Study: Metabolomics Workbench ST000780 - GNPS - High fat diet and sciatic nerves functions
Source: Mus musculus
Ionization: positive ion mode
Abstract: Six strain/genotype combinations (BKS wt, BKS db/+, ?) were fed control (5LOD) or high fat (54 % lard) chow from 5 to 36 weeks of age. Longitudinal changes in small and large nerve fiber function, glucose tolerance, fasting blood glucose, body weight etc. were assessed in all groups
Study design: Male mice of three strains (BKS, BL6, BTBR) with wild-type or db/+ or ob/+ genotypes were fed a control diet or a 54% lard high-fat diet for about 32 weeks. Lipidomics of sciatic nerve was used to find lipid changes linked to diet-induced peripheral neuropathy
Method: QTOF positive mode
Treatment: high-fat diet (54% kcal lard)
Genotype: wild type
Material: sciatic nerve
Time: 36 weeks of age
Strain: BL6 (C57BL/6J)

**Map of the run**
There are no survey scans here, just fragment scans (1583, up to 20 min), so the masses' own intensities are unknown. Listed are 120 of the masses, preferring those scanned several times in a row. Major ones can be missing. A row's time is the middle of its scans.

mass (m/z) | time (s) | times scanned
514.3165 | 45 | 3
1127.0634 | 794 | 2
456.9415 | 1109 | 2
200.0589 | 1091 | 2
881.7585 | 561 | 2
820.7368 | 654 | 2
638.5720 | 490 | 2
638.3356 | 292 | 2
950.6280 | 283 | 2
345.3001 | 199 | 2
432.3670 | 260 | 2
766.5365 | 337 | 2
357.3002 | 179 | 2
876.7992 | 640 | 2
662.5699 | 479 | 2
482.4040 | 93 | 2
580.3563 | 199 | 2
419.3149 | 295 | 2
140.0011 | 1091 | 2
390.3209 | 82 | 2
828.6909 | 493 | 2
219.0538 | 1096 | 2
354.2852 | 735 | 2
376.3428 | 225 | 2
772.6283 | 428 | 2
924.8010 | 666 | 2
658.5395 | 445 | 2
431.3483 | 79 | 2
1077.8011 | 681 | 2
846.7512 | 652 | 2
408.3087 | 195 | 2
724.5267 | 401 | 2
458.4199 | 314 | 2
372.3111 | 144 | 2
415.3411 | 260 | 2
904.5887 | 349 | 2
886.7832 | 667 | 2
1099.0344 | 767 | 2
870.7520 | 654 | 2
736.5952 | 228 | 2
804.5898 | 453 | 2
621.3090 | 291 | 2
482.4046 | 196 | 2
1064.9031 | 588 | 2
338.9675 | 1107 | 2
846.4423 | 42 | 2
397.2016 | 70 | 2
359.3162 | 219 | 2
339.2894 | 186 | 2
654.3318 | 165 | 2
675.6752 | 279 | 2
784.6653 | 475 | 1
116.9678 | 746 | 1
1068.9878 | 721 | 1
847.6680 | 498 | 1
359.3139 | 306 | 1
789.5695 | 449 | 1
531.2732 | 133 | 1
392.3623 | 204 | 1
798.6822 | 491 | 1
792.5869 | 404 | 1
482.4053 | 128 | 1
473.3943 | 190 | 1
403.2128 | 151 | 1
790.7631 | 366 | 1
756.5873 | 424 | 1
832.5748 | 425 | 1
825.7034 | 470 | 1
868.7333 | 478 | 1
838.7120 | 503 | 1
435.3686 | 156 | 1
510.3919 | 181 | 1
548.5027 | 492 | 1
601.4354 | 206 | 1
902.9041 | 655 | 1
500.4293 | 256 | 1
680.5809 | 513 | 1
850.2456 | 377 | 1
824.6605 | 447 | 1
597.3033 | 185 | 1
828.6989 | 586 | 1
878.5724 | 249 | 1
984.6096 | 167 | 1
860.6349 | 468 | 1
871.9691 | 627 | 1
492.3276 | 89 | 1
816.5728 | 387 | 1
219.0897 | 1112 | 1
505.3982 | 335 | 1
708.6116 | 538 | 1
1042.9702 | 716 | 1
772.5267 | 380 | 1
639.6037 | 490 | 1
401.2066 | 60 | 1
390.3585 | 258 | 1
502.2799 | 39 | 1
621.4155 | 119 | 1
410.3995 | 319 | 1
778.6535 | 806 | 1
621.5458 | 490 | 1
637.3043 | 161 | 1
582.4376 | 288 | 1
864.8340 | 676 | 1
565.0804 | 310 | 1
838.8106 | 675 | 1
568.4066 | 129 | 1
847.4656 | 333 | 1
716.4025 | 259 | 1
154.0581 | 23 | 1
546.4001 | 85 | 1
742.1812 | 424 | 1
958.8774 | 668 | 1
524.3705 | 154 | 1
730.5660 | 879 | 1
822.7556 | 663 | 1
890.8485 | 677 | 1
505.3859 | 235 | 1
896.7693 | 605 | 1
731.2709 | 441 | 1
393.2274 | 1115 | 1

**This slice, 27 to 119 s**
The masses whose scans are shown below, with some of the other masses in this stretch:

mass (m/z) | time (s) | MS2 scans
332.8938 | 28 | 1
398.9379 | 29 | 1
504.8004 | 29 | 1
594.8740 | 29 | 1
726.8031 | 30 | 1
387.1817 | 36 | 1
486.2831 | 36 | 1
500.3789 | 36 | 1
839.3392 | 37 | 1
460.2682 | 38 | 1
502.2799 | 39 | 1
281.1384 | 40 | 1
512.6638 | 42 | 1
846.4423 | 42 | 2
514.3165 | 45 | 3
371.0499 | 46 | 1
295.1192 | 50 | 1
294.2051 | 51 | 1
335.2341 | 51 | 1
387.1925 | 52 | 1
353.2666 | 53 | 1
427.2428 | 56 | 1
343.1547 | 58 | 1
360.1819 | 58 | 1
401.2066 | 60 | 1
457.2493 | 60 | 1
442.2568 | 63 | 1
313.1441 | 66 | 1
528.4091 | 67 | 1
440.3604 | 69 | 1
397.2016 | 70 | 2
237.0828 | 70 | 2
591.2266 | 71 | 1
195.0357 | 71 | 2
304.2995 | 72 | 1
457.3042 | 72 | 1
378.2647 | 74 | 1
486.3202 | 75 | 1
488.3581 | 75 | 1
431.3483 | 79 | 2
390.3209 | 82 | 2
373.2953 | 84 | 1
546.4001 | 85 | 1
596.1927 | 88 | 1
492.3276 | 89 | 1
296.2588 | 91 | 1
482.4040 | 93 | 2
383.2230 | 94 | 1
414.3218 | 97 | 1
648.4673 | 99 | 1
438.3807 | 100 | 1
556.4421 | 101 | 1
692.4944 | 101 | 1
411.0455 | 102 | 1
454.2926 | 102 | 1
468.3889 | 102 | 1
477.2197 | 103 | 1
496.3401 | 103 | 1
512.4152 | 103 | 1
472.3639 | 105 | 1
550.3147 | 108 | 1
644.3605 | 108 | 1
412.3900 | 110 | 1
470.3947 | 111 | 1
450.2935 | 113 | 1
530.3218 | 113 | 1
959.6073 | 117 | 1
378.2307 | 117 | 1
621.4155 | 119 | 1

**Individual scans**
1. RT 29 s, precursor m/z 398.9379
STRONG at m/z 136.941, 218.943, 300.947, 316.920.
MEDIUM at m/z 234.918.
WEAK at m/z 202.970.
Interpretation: Likely inorganic or metal-containing ion. Confidence 0.80.

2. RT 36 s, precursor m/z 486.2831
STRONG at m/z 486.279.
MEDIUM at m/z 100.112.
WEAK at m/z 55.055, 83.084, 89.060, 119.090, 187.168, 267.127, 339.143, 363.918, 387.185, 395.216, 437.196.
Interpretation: Low-mass fragments fit 100.112 C6H14N+. Formula candidates: C21H45NO9P+ 0.15. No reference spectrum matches.

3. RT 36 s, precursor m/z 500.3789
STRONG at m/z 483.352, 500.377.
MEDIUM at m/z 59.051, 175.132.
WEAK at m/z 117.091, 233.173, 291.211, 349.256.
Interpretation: [M+NH4]+ of C24H50O9; a weak lead is PPG (8), CC(O)COC(C)COC(C)COC(C)COC(C)COC(C)COC(C)COC(C)CO or something close to it. Confidence 0.68. Class: Organooxygen compounds.
Peak assignments:
500.377 = precursor
483.352 = C24H51O9+
233.173 = C12H25O4+
175.132 = C9H19O3+
117.091 = C6H13O2+
Candidates for C24H50O9 [M+NH4]+, with the chance of each:
PPG (8), CC(O)COC(C)COC(C)COC(C)COC(C)COC(C)COC(C)COC(C)CO (0.20)
CC(O)COC(C)COC(C)COC(C)COCC(C)OCC(C)OCC(C)OCC(C)O (0.07)
OCCCOCCCOCCCOCCCOCCCOCCCOCCCOCCCO (0.06)
other (0.67)

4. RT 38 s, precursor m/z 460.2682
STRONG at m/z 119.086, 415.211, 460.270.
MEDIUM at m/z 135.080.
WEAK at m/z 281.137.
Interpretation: Ion formula probably C26H38NO6+. Confidence 0.59.
Peak assignments:
460.270 = precursor
415.211 = C24H31O6+
281.137 = C15H21O5+
135.080 = C9H11O+
119.086 = C9H11+

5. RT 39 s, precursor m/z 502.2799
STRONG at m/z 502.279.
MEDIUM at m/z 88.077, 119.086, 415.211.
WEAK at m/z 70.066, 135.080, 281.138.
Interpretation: Formula candidates: C28H40NO7+ 0.53. If C28H40NO7+: assigned product ions: 415.211 C24H31O6+, 281.138 C15H21O5+, 135.080 C9H11O+, 119.086 C9H11+, 88.077 C4H10NO+, 70.066 C4H8N+. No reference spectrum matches.

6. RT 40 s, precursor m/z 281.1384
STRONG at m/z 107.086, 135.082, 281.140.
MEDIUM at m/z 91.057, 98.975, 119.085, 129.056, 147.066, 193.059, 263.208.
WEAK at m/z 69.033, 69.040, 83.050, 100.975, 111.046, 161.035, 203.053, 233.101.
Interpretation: Ion formula probably C15H21O5+. This scan alone may not settle the call.

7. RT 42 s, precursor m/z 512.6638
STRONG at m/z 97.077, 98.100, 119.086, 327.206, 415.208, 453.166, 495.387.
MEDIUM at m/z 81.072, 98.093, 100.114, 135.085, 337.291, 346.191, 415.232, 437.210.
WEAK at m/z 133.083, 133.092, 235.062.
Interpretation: Low-mass fragments fit 119.086 C9H11+, 97.077 C5H9N2+. No formula scored well. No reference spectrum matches.

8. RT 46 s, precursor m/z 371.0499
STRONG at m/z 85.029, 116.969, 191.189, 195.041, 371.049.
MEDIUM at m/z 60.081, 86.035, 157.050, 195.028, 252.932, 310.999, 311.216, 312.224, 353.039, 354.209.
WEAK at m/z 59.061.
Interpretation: Mass differences fit H2O to 353.039. Low-mass fragments fit 85.029 C4H5O2+, 60.081 C3H10N+, 59.061 C2H7N2+. No formula scored well. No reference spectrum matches.

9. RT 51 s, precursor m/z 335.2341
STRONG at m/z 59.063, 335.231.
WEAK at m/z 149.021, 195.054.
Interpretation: Ion formula probably C19H31N2O3+. This ion alone may not settle the call.

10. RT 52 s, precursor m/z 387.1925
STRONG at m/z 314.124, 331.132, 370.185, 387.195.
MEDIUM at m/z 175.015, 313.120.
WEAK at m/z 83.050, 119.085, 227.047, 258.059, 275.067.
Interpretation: Mass differences fit C4H8 to 331.132. Low-mass fragments fit 83.050 C5H7O+. No formula scored well. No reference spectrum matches.

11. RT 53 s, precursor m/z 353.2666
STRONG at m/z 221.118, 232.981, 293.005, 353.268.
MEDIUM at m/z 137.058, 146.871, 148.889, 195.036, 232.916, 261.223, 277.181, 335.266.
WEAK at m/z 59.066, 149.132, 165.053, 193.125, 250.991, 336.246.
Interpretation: Low-mass fragments fit 149.132 C11H17+. No formula scored well. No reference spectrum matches.

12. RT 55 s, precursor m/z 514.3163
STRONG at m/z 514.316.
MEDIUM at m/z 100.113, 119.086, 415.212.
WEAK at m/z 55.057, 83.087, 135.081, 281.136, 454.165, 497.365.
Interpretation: Formula candidates: C30H44NO6+ 0.55; C27H48NO6S+ 0.34. If C30H44NO6+: fragments: 415.212 C24H31O6+, 135.081 C9H11O+, 119.086 C9H11+, 100.113 C6H14N+, 83.087 C6H11+. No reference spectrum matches.

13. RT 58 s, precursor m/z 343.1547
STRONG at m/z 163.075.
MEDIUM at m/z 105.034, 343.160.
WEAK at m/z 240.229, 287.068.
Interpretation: [M+H]+ of C20H22O5; best candidate, uncertain: Di(propylene glycol) dibenzoate, CC(COCC(C)OC(=O)c1ccccc1)OC(=O)c1ccccc1. Confidence 0.68. Class: Benzene and substituted derivatives.
Peak assignments:
163.075 = C10H11O2+
105.034 = C7H5O+
Candidates for C20H22O5 [M+H]+, with the chance of each:
Di(propylene glycol) dibenzoate, CC(COCC(C)OC(=O)c1ccccc1)OC(=O)c1ccccc1 (0.68)
2-(2-benzoyloxypropoxy)propyl benzoate, CC(COC(=O)c1ccccc1)OCC(C)OC(=O)c1ccccc1 (0.09)
3-(3-benzoyloxypropoxy)propyl benzoate, O=C(OCCCOCCCOC(=O)c1ccccc1)c1ccccc1 (0.08)
2-(1-benzoyloxypropan-2-yloxy)propyl benzoate, CC(COC(=O)c1ccccc1)OC(C)COC(=O)c1ccccc1 (0.08)
other (0.07)

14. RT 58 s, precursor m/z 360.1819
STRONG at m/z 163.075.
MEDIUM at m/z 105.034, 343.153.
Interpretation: Elutes with scan 13, and the two masses fit one molecule, C20H22O5, as [M+H]+ there and [M+NH4]+ here. [M+NH4]+ of C20H22O5; a weak lead is Di(propylene glycol) dibenzoate, CC(COCC(C)OC(=O)c1ccccc1)OC(=O)c1ccccc1 or something close to it. Confidence 0.58.
Peak assignments:
343.153 = C20H23O5+
163.075 = C10H11O2+
105.034 = C7H5O+
Candidates for C20H22O5 [M+NH4]+, with the chance of each:
Di(propylene glycol) dibenzoate, CC(COCC(C)OC(=O)c1ccccc1)OC(=O)c1ccccc1 (0.40)
3-(3-benzoyloxypropoxy)propyl benzoate, O=C(OCCCOCCCOC(=O)c1ccccc1)c1ccccc1 (0.08)
2-(2-benzoyloxypropoxy)propyl benzoate, CC(COC(=O)c1ccccc1)OCC(C)OC(=O)c1ccccc1 (0.04)
2-(1-benzoyloxypropan-2-yloxy)propyl benzoate, CC(COC(=O)c1ccccc1)OC(C)COC(=O)c1ccccc1 (0.03)
other (0.45)

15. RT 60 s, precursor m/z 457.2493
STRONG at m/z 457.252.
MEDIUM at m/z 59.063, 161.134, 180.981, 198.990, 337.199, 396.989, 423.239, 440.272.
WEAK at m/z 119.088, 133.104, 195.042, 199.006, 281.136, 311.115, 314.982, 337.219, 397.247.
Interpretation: Low-mass fragments fit 161.134 C12H17+. No formula scored well. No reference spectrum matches.

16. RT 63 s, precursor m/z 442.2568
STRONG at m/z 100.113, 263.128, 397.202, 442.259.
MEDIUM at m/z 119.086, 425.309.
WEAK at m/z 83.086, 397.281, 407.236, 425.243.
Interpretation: Mass differences fit C2H7N to 397.202. Low-mass fragments fit 119.086 C9H11+, 100.113 C6H14N+, 83.086 C6H11+. Formula candidates: C26H36NO5+ 0.47; C19H41NO8P+ 0.10. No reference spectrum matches.

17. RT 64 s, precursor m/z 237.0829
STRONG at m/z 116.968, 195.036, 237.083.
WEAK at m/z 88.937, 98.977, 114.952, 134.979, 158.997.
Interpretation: Likely inorganic or metal-containing ion. Confidence 0.93.

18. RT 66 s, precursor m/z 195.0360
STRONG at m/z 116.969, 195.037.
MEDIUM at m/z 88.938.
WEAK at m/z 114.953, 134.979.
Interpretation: Likely inorganic or metal-containing ion. Confidence 0.80.

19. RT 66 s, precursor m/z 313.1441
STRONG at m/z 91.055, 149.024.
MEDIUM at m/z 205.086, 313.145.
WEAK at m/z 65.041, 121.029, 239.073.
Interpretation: Likely Benzyl butyl phthalate, CCCCOC(=O)c1ccccc1C(=O)OCc1ccccc1 or a close isomer (C19H20O4, [M+H]+). Confidence 0.81. Class: Benzene and substituted derivatives.
Peak assignments:
313.145 = precursor
205.086 = C12H13O3+
149.024 = C8H5O3+
91.055 = C7H7+
Candidates for C19H20O4 [M+H]+, with the chance of each:
Benzyl butyl phthalate, CCCCOC(=O)c1ccccc1C(=O)OCc1ccccc1 (0.45)
other (0.55)

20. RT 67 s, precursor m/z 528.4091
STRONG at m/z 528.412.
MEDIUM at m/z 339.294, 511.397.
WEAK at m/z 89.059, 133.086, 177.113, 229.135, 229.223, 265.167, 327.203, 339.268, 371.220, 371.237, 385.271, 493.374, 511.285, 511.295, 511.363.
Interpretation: Ion formula probably C26H58NO9+. This scan alone may not settle the call.

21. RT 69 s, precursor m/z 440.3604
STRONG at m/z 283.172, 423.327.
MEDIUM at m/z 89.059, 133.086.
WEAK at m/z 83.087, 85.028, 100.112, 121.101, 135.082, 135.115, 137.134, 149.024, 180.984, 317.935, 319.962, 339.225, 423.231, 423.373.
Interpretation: Ion formula probably C22H50NO7+. This scan alone may not settle the call.

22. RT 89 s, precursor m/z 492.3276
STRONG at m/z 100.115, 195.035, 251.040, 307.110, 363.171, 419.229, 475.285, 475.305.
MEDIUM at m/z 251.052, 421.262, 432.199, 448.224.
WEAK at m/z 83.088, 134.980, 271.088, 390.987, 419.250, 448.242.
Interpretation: The ion is C23H51KNO7+. This ion alone may not settle the call.

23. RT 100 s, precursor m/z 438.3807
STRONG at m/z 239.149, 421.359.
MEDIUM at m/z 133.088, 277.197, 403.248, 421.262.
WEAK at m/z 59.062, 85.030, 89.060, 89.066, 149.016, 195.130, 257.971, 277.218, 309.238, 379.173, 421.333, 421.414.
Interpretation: Low-mass fragments fit 89.060 C4H9O2+, 59.062 C2H7N2+. No formula scored well. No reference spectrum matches.

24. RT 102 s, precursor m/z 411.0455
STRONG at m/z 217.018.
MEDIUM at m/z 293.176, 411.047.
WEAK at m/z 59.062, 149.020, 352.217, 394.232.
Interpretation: Formula candidates: C12H16N2O12P+ 0.09. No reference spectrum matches.

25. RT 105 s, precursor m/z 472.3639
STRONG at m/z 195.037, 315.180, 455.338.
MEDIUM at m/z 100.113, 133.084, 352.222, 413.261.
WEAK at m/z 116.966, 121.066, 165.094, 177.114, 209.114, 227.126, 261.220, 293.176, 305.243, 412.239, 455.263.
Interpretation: Mass differences fit NH3 to 455.338. Low-mass fragments fit 121.066 C8H9O+, 100.113 C6H14N+. No formula scored well. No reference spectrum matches.

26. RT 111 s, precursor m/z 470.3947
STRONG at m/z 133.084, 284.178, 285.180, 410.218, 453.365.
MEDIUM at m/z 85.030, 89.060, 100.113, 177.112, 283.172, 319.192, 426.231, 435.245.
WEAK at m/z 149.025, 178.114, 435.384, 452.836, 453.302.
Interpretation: Ion formula probably C24H54NO7+. The selected precursor is its M+2 isotope peak.

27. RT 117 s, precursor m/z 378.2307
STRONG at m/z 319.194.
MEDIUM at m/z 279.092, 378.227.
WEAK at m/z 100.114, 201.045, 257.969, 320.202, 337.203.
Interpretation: Formula candidates: C18H36NO5S+ 0.15. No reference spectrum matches.

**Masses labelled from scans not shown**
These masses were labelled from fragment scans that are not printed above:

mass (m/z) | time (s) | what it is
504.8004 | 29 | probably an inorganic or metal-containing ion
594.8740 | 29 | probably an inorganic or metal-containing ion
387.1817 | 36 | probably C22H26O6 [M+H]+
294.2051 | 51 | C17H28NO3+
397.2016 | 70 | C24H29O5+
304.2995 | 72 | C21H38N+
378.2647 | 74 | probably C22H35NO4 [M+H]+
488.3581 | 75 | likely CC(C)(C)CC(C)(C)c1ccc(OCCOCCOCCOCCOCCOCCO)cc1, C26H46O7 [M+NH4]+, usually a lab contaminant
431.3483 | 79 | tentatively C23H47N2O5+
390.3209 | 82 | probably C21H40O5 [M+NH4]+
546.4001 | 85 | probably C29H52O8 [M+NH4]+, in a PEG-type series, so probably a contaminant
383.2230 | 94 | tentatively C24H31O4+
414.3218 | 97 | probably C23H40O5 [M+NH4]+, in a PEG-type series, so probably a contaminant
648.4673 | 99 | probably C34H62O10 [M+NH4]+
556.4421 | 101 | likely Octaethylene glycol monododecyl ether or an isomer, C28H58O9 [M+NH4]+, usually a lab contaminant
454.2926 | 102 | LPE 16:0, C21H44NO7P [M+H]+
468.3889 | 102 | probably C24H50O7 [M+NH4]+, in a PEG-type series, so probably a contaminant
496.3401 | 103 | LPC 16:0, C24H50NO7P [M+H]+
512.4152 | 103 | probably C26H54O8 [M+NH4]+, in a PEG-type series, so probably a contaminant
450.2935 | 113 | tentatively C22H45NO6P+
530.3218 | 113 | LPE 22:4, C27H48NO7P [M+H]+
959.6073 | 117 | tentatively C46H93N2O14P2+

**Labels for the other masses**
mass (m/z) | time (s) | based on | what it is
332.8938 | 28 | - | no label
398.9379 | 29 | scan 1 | probably an inorganic or metal-containing ion
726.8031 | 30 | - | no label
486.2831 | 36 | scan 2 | no label
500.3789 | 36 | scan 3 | tentatively PPG (8) or an isomer, C24H50O9 [M+NH4]+, usually a lab contaminant
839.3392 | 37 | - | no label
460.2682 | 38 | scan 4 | tentatively C26H38NO6+
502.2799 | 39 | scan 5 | no label
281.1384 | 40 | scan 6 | tentatively C15H21O5+
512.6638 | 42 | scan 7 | no label
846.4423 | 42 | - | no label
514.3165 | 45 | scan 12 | no label
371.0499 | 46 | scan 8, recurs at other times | no label (perhaps background, or a peak's tail)
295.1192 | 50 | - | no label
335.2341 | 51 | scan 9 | tentatively C19H31N2O3+
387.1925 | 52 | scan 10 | no label
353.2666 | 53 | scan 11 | no label
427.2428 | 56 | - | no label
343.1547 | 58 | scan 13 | tentatively Di(propylene glycol) dibenzoate, C20H22O5 [M+H]+, usually a lab contaminant
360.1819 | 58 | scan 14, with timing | probably [M+NH4]+ of the molecule that gives 343.1547 (tentatively Di(propylene glycol) dibenzoate), usually a lab contaminant
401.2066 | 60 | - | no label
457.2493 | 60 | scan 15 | no label
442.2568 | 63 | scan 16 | no label
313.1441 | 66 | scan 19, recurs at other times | likely Benzyl butyl phthalate or an isomer, C19H20O4 [M+H]+, usually a lab contaminant (perhaps background, or a peak's tail)
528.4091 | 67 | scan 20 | tentatively C26H58NO9+
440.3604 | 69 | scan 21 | tentatively C22H50NO7+
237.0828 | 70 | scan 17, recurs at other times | probably an inorganic or metal-containing ion (perhaps background, or a peak's tail)
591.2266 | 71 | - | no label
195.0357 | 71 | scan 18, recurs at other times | probably an inorganic or metal-containing ion (perhaps background, or a peak's tail)
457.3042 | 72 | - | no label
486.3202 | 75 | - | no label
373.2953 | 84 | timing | probably [M+H]+ of the molecule that gives 390.3209 (C21H40O5)
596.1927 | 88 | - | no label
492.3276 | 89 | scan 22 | probably C23H51KNO7+
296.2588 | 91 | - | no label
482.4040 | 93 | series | likely an ethoxylated polymer, one of a series 44.026 Da apart in neutral mass
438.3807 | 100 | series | likely an ethoxylated polymer, one of a series 44.026 Da apart in neutral mass
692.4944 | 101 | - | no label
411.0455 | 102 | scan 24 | no label
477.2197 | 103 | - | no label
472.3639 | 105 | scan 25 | no label
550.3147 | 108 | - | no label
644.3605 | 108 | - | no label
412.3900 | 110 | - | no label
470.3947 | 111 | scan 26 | perhaps an isotope peak of C24H54NO7+
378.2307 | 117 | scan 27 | no label
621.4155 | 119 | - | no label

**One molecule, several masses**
- At 58 s, 2 masses probably come from one molecule, tentatively Di(propylene glycol) dibenzoate (C20H22O5), usually a lab contaminant: 343.1547 [M+H]+ and 360.1819 [M+NH4]+.
- At 82 s, 2 masses probably come from one molecule, C21H40O5: 390.3209 [M+NH4]+ and 373.2953 [M+H]+.